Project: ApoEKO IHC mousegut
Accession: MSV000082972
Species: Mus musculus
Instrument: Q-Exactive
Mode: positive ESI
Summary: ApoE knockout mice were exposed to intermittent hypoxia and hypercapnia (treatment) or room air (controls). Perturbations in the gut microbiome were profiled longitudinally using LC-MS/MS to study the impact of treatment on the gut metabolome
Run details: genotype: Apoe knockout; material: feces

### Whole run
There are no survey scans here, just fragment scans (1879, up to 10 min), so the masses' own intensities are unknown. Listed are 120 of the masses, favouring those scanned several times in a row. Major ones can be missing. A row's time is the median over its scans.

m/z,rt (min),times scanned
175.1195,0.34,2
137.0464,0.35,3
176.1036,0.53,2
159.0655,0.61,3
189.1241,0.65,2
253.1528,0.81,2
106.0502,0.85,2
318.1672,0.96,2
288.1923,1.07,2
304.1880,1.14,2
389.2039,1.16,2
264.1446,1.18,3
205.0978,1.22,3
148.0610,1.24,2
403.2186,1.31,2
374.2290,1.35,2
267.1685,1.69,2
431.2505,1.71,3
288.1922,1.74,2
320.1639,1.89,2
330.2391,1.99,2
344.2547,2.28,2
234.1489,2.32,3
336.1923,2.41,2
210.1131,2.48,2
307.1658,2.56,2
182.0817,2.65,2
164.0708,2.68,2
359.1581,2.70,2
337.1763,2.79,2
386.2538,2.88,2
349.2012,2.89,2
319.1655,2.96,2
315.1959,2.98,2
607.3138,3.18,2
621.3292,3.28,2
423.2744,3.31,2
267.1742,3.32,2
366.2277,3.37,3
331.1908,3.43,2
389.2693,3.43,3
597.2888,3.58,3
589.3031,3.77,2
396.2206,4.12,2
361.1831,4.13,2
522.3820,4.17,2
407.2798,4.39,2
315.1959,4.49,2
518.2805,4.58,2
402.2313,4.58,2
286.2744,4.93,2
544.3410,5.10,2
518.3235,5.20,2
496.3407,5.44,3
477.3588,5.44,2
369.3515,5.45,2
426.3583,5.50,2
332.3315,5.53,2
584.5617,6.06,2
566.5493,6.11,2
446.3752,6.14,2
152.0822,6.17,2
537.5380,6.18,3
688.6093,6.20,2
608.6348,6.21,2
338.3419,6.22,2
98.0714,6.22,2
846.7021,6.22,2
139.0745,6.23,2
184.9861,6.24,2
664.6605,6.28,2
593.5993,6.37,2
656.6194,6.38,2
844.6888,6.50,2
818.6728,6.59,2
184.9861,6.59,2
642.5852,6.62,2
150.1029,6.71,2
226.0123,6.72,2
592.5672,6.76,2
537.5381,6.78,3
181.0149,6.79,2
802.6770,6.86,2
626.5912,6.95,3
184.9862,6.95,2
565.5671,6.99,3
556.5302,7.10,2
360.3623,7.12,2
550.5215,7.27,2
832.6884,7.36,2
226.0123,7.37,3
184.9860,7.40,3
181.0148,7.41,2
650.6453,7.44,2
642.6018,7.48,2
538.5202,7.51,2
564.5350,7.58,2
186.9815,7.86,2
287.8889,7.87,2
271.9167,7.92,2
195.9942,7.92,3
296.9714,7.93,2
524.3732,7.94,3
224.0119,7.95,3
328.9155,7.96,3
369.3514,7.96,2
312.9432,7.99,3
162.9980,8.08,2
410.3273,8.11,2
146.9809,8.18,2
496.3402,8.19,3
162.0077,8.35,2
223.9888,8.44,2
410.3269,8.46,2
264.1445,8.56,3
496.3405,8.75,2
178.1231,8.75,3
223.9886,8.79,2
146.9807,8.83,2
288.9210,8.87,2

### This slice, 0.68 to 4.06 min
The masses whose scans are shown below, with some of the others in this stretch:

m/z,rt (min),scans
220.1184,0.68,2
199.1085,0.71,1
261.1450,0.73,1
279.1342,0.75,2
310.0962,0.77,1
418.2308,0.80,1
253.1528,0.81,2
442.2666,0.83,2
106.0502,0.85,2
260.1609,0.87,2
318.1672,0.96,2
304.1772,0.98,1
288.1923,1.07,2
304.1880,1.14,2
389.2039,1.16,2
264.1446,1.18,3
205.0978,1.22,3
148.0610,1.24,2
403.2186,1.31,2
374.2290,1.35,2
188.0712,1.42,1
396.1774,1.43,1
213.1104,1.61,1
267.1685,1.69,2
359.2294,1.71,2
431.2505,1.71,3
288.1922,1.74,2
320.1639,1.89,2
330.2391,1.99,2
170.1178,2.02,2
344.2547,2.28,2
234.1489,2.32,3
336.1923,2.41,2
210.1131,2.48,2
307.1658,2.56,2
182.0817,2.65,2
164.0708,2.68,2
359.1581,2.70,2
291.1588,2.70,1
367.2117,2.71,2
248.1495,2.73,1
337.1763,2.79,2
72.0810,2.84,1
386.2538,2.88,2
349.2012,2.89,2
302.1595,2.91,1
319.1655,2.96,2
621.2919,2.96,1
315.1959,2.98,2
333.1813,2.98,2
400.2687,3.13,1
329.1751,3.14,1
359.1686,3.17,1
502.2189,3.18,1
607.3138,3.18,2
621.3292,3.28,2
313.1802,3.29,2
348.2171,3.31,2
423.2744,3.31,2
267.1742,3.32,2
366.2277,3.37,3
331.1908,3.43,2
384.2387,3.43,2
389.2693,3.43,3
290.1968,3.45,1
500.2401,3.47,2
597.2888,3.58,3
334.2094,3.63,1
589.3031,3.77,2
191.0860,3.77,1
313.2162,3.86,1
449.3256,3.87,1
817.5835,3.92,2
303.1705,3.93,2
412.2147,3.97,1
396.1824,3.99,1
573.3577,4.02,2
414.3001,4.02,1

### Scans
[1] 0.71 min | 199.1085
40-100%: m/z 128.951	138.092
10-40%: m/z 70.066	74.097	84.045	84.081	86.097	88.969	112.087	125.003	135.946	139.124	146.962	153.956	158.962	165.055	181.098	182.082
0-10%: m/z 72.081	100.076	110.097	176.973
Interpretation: Ion formula probably C9H15N2O3+. Another ion of the same compound would help confirm this. (p = 0.59).
Annotated peaks: 182.082 C9H12NO3+ (loss of NH3); 181.098 C9H13N2O2+ (loss of H2O); 138.092 C8H12NO+ (loss of CH3NO2); 110.097 C7H12N+ (loss of C2H3NO3); 100.076 C5H10NO+ (loss of C4H5NO2); 86.097 C5H12N+; 84.081 C5H10N+; 84.045 C4H6NO+; 74.097 C4H12N+; 72.081 C4H10N+; 70.066 C4H8N+

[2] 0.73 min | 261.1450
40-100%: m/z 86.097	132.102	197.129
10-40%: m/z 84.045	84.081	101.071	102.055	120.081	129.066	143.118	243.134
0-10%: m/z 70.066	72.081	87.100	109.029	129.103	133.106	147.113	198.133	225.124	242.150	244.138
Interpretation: C11H21N2O5+; most likely C11H20N2O5 as [M+H]+. No structure assigned. (p = 0.99).
Possible structures for C11H20N2O5 [M+H]+ (probability): Glu-Leu, CC(C)CC(NC(=O)C(N)CCC(=O)O)C(=O)O 0.19; glutamylisoleucine, CCC(C)C(NC(=O)C(N)CCC(=O)O)C(=O)O 0.10; other 0.71
Annotated peaks: 243.134 C11H19N2O4+ (loss of H2O); 225.124 C11H17N2O3+ (loss of 2 H2O); 197.129 C10H17N2O2+ (loss of CH2O2 + H2O); 147.113 C6H15N2O2+; 143.118 C7H15N2O+; 132.102 C6H14NO2+; 129.103 C6H13N2O+; 129.066 C5H9N2O2+; 120.081 C8H10N+; 109.029 C6H5O2+; 102.055 C4H8NO2+; 101.071 C4H9N2O+; 86.097 C5H12N+; 84.081 C5H10N+; 84.045 C4H6NO+; 72.081 C4H10N+; 70.066 C4H8N+

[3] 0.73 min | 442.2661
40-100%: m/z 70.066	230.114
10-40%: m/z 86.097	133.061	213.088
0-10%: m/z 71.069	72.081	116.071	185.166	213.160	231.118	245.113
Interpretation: C20H36N5O6+; most likely C20H35N5O6 as [M+H]+. No structure assigned. (p = 0.99).
Possible structures for C20H35N5O6 [M+H]+ (probability): CC(C)CC(N)C(=O)NC(C(=O)N1CCCC1C(=O)NC(CC(N)=O)C(=O)O)C(C)C (in silico) 0.07; CCC(C)C(N)C(=O)NC(C(=O)N1CCCC1C(=O)NC(CC(N)=O)C(=O)O)C(C)C (in silico) 0.04; other 0.89
Annotated peaks: 245.113 C10H17N2O5+; 230.114 C9H16N3O4+; 213.088 C9H13N2O4+; 185.166 C10H21N2O+; 133.061 C4H9N2O3+; 116.071 C5H10NO2+; 86.097 C5H12N+; 72.081 C4H10N+; 70.066 C4H8N+

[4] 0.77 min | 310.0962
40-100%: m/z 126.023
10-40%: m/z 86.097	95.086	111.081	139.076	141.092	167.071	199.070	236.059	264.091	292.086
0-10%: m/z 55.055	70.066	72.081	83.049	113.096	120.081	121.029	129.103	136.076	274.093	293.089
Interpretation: C11H20NO7S+; most likely C11H19NO7S as [M+H]+. No structure assigned. (p = 0.81).
Annotated peaks: 292.086 C11H18NO6S+ (loss of H2O); 274.093 C11H16NO7+; 264.091 C10H18NO5S+ (loss of CH2O2); 236.059 C8H14NO5S+ (loss of C3H6O2); 167.071 C9H11O3+; 141.092 C8H13O2+; 139.076 C8H11O2+; 136.076 C8H10NO+; 126.023 C2H8NO3S+; 121.029 C7H5O2+; 120.081 C8H10N+; 113.096 C7H13O+; 111.081 C7H11O+; 95.086 C7H11+; 86.097 C5H12N+; 83.049 C5H7O+; 72.081 C4H10N+; 70.066 C4H8N+; 55.055 C4H7+

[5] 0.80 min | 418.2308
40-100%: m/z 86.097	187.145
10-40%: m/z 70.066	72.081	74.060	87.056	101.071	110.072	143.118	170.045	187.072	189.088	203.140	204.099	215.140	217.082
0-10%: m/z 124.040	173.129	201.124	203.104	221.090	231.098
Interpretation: C17H32N5O7+; most likely C17H31N5O7 as [M+H]+. No structure assigned. (p = 0.96).
Possible structures for C17H31N5O7 [M+H]+ (probability): CC(C)CC(NC(=O)C(N)C(C)O)C(=O)NC(CC(N)=O)C(=O)NC(C)C(=O)O (in silico) 0.10; CCC(C)C(NC(=O)C(N)C(C)O)C(=O)NC(CC(N)=O)C(=O)NC(C)C(=O)O (in silico) 0.04; other 0.86
Annotated peaks: 231.098 C9H15N2O5+; 217.082 C8H13N2O5+; 215.140 C10H19N2O3+; 204.099 C7H14N3O4+; 203.140 C9H19N2O3+; 203.104 C8H15N2O4+; 201.124 C9H17N2O3+; 189.088 C7H13N2O4+; 187.145 C9H19N2O2+; 187.072 C7H11N2O4+; 173.129 C8H17N2O2+; 170.045 C7H8NO4+; 143.118 C7H15N2O+; 124.040 C6H6NO2+; 110.072 C5H8N3+; 101.071 C4H9N2O+; 87.056 C3H7N2O+; 86.097 C5H12N+; 74.060 C3H8NO+; 72.081 C4H10N+; 70.066 C4H8N+

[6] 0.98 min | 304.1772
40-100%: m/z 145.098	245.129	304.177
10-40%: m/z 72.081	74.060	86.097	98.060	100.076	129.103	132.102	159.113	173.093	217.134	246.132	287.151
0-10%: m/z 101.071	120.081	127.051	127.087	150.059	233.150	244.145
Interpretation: Ion formula probably C15H22N5O2+. (p = 0.74).
Annotated peaks: 304.177 C15H22N5O2+ (precursor); 287.151 C15H19N4O2+ (loss of NH3); 245.129 C14H17N2O2+ (loss of CH5N3); 244.145 C14H18N3O+ (loss of CH4N2O); 217.134 C13H17N2O+ (loss of C2H5N3O); 159.113 C7H15N2O2+; 145.098 C6H13N2O2+; 132.102 C6H14NO2+; 129.103 C6H13N2O+; 127.087 C6H11N2O+; 127.051 C5H7N2O2+; 120.081 C8H10N+; 101.071 C4H9N2O+; 100.076 C5H10NO+; 98.060 C5H8NO+; 86.097 C5H12N+; 74.060 C3H8NO+; 72.081 C4H10N+

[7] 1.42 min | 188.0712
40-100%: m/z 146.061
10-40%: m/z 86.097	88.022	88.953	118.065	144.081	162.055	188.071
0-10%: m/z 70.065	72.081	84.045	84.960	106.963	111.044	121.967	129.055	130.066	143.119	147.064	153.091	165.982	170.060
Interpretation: Ion formula probably C11H10NO2+. (p = 0.71).
Annotated peaks: 188.071 C11H10NO2+ (precursor); 170.060 C11H8NO+ (loss of H2O); 162.055 C9H8NO2+ (loss of C2H2); 146.061 C9H8NO+ (loss of C2H2O); 144.081 C10H10N+ (loss of CO2); 130.066 C9H8N+ (loss of C2H2O2); 118.065 C8H8N+ (loss of C3H2O2); 111.044 C6H7O2+ (loss of C5H3N); 84.045 C4H6NO+

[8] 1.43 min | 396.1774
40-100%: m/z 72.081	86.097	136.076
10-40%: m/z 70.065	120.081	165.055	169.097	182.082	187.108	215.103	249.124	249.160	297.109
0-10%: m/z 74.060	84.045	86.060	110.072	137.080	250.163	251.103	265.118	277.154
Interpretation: Tentatively Asp-Val-Tyr, CC(C)C(NC(=O)C(N)CC(=O)O)C(=O)NC(Cc1ccc(O)cc1)C(=O)O or a related isomer (C18H25N3O7, [M+H]+). (p = 0.57).
Annotated peaks: 297.109 C13H17N2O6+ (loss of C5H9NO); 277.154 C15H21N2O3+; 265.118 C13H17N2O4+; 251.103 C12H15N2O4+; 249.160 C14H21N2O2+; 249.124 C13H17N2O3+; 215.103 C9H15N2O4+; 187.108 C8H15N2O3+; 182.082 C9H12NO3+; 169.097 C8H13N2O2+; 165.055 C9H9O3+; 136.076 C8H10NO+; 120.081 C8H10N+; 110.072 C5H8N3+; 86.097 C5H12N+; 86.060 C4H8NO+; 84.045 C4H6NO+; 74.060 C3H8NO+; 72.081 C4H10N+; 70.065 C4H8N+

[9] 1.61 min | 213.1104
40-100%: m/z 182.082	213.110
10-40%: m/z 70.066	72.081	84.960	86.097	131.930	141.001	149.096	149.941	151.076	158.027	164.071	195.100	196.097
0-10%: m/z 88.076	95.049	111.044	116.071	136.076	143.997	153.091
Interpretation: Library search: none. Formula: undetermined. Mass differences fit H2O to 195.100. Low-mass fragments fit 136.076 C8H10NO+, 95.049 C6H7O+, 88.076 C4H10NO+, 72.081 C4H10N+, 70.066 C4H8N+. Commonly read as 136.076 (tyrosine immonium), 70.066 (proline immonium), though other structures fit.

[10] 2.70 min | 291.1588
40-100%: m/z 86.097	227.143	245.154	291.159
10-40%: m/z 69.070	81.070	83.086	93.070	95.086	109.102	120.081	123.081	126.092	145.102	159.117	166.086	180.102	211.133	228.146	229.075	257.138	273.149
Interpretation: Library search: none. Formula: undetermined. Mass differences fit H2O to 273.149, CH2O2 to 245.154, CH2O2 + H2O to 227.143, C5H8O4 to 159.117. Low-mass fragments fit 159.117 C12H15+, 145.102 C11H13+, 126.092 C7H12NO+, 123.081 C8H11O+, 120.081 C8H10N+, 109.102 C8H13+, 95.086 C7H11+, 93.070 C7H9+, 86.097 C5H12N+, 83.086 C6H11+, 81.070 C6H9+, 69.070 C5H9+. Commonly read as 120.081 (phenylalanine immonium), 86.097 (leucine or isoleucine immonium), though other structures fit.

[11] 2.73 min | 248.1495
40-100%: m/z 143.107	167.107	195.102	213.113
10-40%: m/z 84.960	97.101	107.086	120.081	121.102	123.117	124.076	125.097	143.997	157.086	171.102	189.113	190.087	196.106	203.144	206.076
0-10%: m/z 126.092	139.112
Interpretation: Ion formula probably C11H22NO5+. (p = 0.83).
Annotated peaks: 213.113 C11H17O4+ (loss of H2O + NH3); 195.102 C11H15O3+ (loss of 2 H2O + NH3); 189.113 C9H17O4+ (loss of C2H5NO); 171.102 C9H15O3+ (loss of C2H7NO2); 167.107 C10H15O2+; 157.086 C8H13O3+ (loss of C3H9NO2); 143.107 C8H15O2+; 139.112 C9H15O+; 125.097 C8H13O+; 123.117 C9H15+; 121.102 C9H13+; 107.086 C8H11+; 97.101 C7H13+

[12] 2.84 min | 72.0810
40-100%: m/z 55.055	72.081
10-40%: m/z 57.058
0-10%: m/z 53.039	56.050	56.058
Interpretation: C4H10N+; most likely C4H9N as [M+H]+. No structure assigned. (p = 0.87).
Annotated peaks: 72.081 C4H10N+ (precursor); 55.055 C4H7+ (loss of NH3)

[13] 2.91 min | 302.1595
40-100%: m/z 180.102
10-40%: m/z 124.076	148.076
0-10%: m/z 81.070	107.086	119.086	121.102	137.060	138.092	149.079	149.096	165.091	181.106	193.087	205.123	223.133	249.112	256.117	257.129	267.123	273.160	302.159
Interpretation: Ion formula probably C14H24NO6+. (p = 0.63).
Possible structures for C14H23NO6 [M+H]+ (probability): COc1ccc(OC)c(C(O)CNC(CO)(CO)CO)c1 0.22; other 0.78
Annotated peaks: 302.159 C14H24NO6+ (precursor); 249.112 C14H17O4+ (loss of 2 H2O + NH3); 223.133 C13H19O3+ (loss of CH5NO3); 205.123 C13H17O2+; 180.102 C10H14NO2+; 149.096 C10H13O+; 148.076 C9H10NO+; 124.076 C7H10NO+

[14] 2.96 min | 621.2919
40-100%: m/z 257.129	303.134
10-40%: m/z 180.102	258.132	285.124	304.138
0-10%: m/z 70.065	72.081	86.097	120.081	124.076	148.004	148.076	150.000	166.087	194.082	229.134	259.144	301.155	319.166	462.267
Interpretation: Ion formula probably C33H41N4O8+. This scan alone may not settle the call. (p = 0.62).
Annotated peaks: 303.134 C16H19N2O4+; 285.124 C16H17N2O3+; 259.144 C15H19N2O2+; 257.129 C15H17N2O2+; 229.134 C14H17N2O+; 180.102 C10H14NO2+; 166.087 C9H12NO2+; 86.097 C5H12N+

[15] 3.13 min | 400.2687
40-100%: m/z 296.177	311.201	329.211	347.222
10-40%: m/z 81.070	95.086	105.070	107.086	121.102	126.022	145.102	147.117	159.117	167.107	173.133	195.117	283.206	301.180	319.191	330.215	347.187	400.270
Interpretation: C21H38NO6+; most likely C21H34O6 as [M+NH4]+. No structure assigned. (p = 0.81).
Annotated peaks: 400.270 C21H38NO6+ (precursor); 347.222 C21H31O4+ (loss of 2 H2O + NH3); 329.211 C21H29O3+; 319.191 C19H27O4+; 311.201 C21H27O2+; 301.180 C19H25O3+; 296.177 C20H24O2+•; 283.206 C20H27O+; 195.117 C15H15+; 173.133 C13H17+; 167.107 C10H15O2+; 159.117 C12H15+; 147.117 C11H15+; 145.102 C11H13+; 121.102 C9H13+; 107.086 C8H11+; 105.070 C8H9+; 95.086 C7H11+; 81.070 C6H9+

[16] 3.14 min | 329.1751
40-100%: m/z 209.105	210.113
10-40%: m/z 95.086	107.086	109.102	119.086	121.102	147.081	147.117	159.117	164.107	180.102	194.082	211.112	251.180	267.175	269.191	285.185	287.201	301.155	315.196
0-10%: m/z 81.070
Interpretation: C20H25O4+; most likely C20H24O4 as [M+H]+. No structure assigned. Much of the strong signal is not assigned to this ion.

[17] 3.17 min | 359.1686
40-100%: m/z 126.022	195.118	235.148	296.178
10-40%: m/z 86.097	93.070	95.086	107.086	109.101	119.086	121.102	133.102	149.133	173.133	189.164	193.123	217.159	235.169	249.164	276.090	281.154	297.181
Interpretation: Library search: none. Formula: undetermined. Low-mass fragments fit 173.133 C13H17+, 149.133 C11H17+, 133.102 C10H13+, 121.102 C9H13+, 119.086 C9H11+, 109.101 C8H13+, 107.086 C8H11+, 95.086 C7H11+, 93.070 C7H9+, 86.097 C5H12N+. Commonly read as 86.097 (leucine or isoleucine immonium), though other structures fit.

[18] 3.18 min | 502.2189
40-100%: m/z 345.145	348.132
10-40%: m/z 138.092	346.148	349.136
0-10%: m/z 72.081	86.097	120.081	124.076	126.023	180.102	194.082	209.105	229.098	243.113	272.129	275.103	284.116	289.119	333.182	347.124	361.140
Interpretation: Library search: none. Formula: undetermined. Low-mass fragments fit 138.092 C8H12NO+, 124.076 C7H10NO+, 86.097 C5H12N+.

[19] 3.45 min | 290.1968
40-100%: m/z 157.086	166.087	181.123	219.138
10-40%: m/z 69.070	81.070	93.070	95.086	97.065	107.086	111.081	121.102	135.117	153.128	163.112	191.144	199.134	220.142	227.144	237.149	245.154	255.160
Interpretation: C14H28NO5+; most likely C14H24O5 as [M+NH4]+. No structure assigned. (p = 0.93).
Annotated peaks: 255.160 C14H23O4+ (loss of H2O + NH3); 237.149 C14H21O3+ (loss of 2 H2O + NH3); 219.138 C14H19O2+; 199.134 C11H19O3+ (loss of C3H9NO2); 191.144 C13H19O+; 181.123 C11H17O2+; 163.112 C11H15O+; 157.086 C8H13O3+; 153.128 C10H17O+; 135.117 C10H15+; 121.102 C9H13+; 111.081 C7H11O+; 107.086 C8H11+; 97.065 C6H9O+; 95.086 C7H11+; 93.070 C7H9+; 81.070 C6H9+; 69.070 C5H9+

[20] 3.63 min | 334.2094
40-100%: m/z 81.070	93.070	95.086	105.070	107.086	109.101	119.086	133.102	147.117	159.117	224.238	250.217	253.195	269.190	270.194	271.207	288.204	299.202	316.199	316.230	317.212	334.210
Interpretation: C20H29O4+; most likely C20H28O4 as [M+H]+. No structure assigned. The selected precursor is its M+1 isotope peak. (p = 0.80)

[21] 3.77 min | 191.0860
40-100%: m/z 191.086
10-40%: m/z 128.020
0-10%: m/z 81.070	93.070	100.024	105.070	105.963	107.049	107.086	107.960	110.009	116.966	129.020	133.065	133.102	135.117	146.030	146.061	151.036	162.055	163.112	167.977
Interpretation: Ion formula probably C15H11+. Possibly formed in the source.

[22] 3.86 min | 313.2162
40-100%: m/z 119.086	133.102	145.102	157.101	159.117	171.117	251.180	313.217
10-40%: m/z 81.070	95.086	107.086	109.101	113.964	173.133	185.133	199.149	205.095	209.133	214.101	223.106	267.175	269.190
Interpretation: Ion formula probably C21H29O2+. (p = 0.81).
Annotated peaks: 313.217 C21H29O2+ (precursor); 269.190 C19H25O+ (loss of C2H4O); 267.175 C19H23O+ (loss of C2H6O); 251.180 C19H23+ (loss of C2H6O2); 209.133 C16H17+; 199.149 C15H19+; 185.133 C14H17+; 173.133 C13H17+; 171.117 C13H15+; 159.117 C12H15+; 157.101 C12H13+; 145.102 C11H13+; 133.102 C10H13+; 119.086 C9H11+; 109.101 C8H13+; 107.086 C8H11+; 95.086 C7H11+; 81.070 C6H9+

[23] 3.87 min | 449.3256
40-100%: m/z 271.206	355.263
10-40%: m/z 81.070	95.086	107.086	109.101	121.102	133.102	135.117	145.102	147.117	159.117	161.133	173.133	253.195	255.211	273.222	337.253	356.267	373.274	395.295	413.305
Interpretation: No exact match. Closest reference: cholic acid, CC(CCC(=O)O)C1CCC2C3C(O)CC4CC(O)CCC4(C)C3CC(O)C12C ([M+H-H2O]+ 391.2843), shifted by +58.0419 (+C3H6O). Ion formula C27H45O5+. The formula is firmer than the structure.
Annotated peaks: 413.305 C27H41O3+ (loss of 2 H2O); 395.295 C27H39O2+ (loss of 3 H2O); 373.274 C24H37O3+ (loss of C3H8O2); 355.263 C24H35O2+; 337.253 C24H33O+; 273.222 C19H29O+; 271.206 C19H27O+; 173.133 C13H17+; 161.133 C12H17+; 159.117 C12H15+; 147.117 C11H15+; 145.102 C11H13+; 135.117 C10H15+; 133.102 C10H13+; 121.102 C9H13+; 109.101 C8H13+; 107.086 C8H11+; 95.086 C7H11+; 81.070 C6H9+

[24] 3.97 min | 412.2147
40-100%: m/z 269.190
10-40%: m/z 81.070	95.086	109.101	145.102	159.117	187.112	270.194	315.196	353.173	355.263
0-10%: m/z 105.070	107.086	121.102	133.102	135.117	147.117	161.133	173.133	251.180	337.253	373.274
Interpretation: Ion formula probably C21H34NO5S+. (p = 0.53).
Annotated peaks: 315.196 C20H27O3+; 269.190 C19H25O+; 251.180 C19H23+; 187.112 C13H15O+; 173.133 C13H17+; 161.133 C12H17+; 159.117 C12H15+; 147.117 C11H15+; 145.102 C11H13+; 135.117 C10H15+; 133.102 C10H13+; 121.102 C9H13+; 109.101 C8H13+; 107.086 C8H11+; 105.070 C8H9+; 95.086 C7H11+; 81.070 C6H9+

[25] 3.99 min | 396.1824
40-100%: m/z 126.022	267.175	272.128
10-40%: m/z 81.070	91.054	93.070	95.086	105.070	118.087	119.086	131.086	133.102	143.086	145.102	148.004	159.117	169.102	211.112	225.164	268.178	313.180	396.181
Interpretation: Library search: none. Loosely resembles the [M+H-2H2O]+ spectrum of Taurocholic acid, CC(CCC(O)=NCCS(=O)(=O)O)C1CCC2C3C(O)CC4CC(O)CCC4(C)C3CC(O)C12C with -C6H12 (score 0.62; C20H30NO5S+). Formula: undetermined. Low-mass fragments fit 169.102 C13H13+, 159.117 C12H15+, 145.102 C11H13+, 143.086 C11H11+, 133.102 C10H13+, 131.086 C10H11+, 119.086 C9H11+, 118.087 C5H12NO2+, 105.070 C8H9+, 95.086 C7H11+, 93.070 C7H9+, 91.054 C7H7+, 81.070 C6H9+. Commonly read as 91.054 (benzyl or tropylium), though other structures fit.

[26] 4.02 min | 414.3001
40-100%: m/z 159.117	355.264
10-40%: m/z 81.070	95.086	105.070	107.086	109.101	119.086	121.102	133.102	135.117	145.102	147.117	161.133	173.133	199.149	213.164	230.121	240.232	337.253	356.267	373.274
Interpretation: Tentatively Glycoursodeoxycholic acid, CC(CCC(=O)NCC(=O)O)C1CCC2C3C(O)CC4CC(O)CCC4(C)C3CCC12C or a related isomer (C26H43NO5, [M+H-2H2O]+). (p = 0.69).
Possible structures (probability): Glycoursodeoxycholic acid, CC(CCC(=O)NCC(=O)O)C1CCC2C3C(O)CC4CC(O)CCC4(C)C3CCC12C as [M+H-2H2O]+ 0.20; Glycohyodeoxycholic acid, CC(CCC(=O)NCC(=O)O)C1CCC2C3CC(O)C4CC(O)CCC4(C)C3CCC12C as [M+H-2H2O]+ 0.08; CC(CCC(=O)O)C1CCC2C3C(O)CC4CC(OC(=O)CN)CCC4(C)C3CCC12C as [M+H-2H2O]+ 0.07; CC(CCC(=O)NCC(=O)O)C1CCC2C3CC=C4CC(O)CCC4(C)C3CCC12C as [M+H-H2O]+ 0.04; other 0.61
Annotated peaks: 373.274 C24H37O3+ (loss of C2H3N); 355.264 C24H35O2+ (loss of C2H5NO); 337.253 C24H33O+ (loss of C2H7NO2); 240.232 C15H30NO+; 213.164 C16H21+; 199.149 C15H19+; 173.133 C13H17+; 161.133 C12H17+; 159.117 C12H15+; 147.117 C11H15+; 145.102 C11H13+; 135.117 C10H15+; 133.102 C10H13+; 121.102 C9H13+; 119.086 C9H11+; 109.101 C8H13+; 107.086 C8H11+; 105.070 C8H9+; 95.086 C7H11+; 81.070 C6H9+

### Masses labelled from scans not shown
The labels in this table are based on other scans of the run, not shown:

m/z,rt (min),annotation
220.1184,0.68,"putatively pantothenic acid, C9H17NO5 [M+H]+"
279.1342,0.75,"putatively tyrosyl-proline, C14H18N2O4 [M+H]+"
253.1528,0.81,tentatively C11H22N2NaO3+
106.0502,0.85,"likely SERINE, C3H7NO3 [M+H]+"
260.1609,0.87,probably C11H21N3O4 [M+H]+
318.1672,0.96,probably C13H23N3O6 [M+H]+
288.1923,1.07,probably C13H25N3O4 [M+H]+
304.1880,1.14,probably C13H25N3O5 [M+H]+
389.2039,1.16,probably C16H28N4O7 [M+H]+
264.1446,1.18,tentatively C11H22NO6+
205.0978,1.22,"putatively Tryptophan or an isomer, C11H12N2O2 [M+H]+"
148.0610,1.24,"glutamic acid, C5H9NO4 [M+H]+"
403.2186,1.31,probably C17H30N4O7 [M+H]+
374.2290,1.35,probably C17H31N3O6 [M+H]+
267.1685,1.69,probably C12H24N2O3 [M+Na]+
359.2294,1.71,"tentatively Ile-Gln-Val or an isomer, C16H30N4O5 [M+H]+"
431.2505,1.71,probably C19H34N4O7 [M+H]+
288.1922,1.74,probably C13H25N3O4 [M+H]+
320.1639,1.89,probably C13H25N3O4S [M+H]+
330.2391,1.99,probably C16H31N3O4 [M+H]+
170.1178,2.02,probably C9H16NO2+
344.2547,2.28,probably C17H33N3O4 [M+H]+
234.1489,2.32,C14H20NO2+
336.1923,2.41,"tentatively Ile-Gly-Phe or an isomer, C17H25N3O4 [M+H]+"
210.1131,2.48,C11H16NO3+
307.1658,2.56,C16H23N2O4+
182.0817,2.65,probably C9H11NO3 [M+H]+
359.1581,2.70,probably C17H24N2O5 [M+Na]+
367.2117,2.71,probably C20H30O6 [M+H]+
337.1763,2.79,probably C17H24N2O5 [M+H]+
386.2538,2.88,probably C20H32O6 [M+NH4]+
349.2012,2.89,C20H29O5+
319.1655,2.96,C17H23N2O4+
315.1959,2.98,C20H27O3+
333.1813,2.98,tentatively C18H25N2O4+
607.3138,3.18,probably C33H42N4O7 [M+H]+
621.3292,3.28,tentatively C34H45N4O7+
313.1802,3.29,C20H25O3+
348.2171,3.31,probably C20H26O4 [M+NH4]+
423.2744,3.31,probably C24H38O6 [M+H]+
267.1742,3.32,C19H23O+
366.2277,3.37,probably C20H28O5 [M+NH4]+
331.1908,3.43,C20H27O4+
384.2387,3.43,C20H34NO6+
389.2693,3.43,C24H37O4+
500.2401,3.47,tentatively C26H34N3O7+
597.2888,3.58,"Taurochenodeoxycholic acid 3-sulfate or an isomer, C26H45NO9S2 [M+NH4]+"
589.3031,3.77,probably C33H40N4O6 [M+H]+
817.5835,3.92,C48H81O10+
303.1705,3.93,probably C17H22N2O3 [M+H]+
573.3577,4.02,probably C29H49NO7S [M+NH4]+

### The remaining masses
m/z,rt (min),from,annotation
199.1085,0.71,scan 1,tentatively C9H15N2O3+
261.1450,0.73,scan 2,probably C11H20N2O5 [M+H]+
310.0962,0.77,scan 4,probably C11H19NO7S [M+H]+
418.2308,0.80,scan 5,probably C17H31N5O7 [M+H]+
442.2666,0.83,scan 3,probably C20H35N5O6 [M+H]+
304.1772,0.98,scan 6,tentatively C15H22N5O2+
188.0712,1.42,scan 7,tentatively C11H10NO2+
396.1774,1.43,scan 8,"tentatively Asp-Val-Tyr or an isomer, C18H25N3O7 [M+H]+"
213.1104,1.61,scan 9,unknown
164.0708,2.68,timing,probably [M+H-H2O]+ of the molecule that gives 182.0817 (C9H11NO3)
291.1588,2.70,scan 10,unknown
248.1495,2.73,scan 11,tentatively C11H22NO5+
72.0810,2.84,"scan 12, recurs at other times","probably C4H9N [M+H]+ (perhaps background, or a peak's tail)"
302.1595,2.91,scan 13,tentatively C14H24NO6+
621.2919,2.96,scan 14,tentatively C33H41N4O8+
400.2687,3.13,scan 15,probably C21H34O6 [M+NH4]+
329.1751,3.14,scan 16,probably C20H24O4 [M+H]+ (the spectrum may be mixed)
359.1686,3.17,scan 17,unknown
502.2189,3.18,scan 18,unknown
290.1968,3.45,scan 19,probably C14H24O5 [M+NH4]+
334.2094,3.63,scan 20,perhaps an isotope peak of C20H29O4+
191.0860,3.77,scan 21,tentatively C15H11+
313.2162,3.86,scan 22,tentatively C21H29O2+
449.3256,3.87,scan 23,C27H45O5+
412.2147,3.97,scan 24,tentatively C21H34NO5S+
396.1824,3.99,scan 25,unknown
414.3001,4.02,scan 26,"tentatively Glycoursodeoxycholic acid or an isomer, C26H43NO5 [M+H-2H2O]+"

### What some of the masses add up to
- At 2.65 min, 2 masses probably come from one molecule, C9H11NO3: 182.0817 [M+H]+ and 164.0708 [M+H-H2O]+.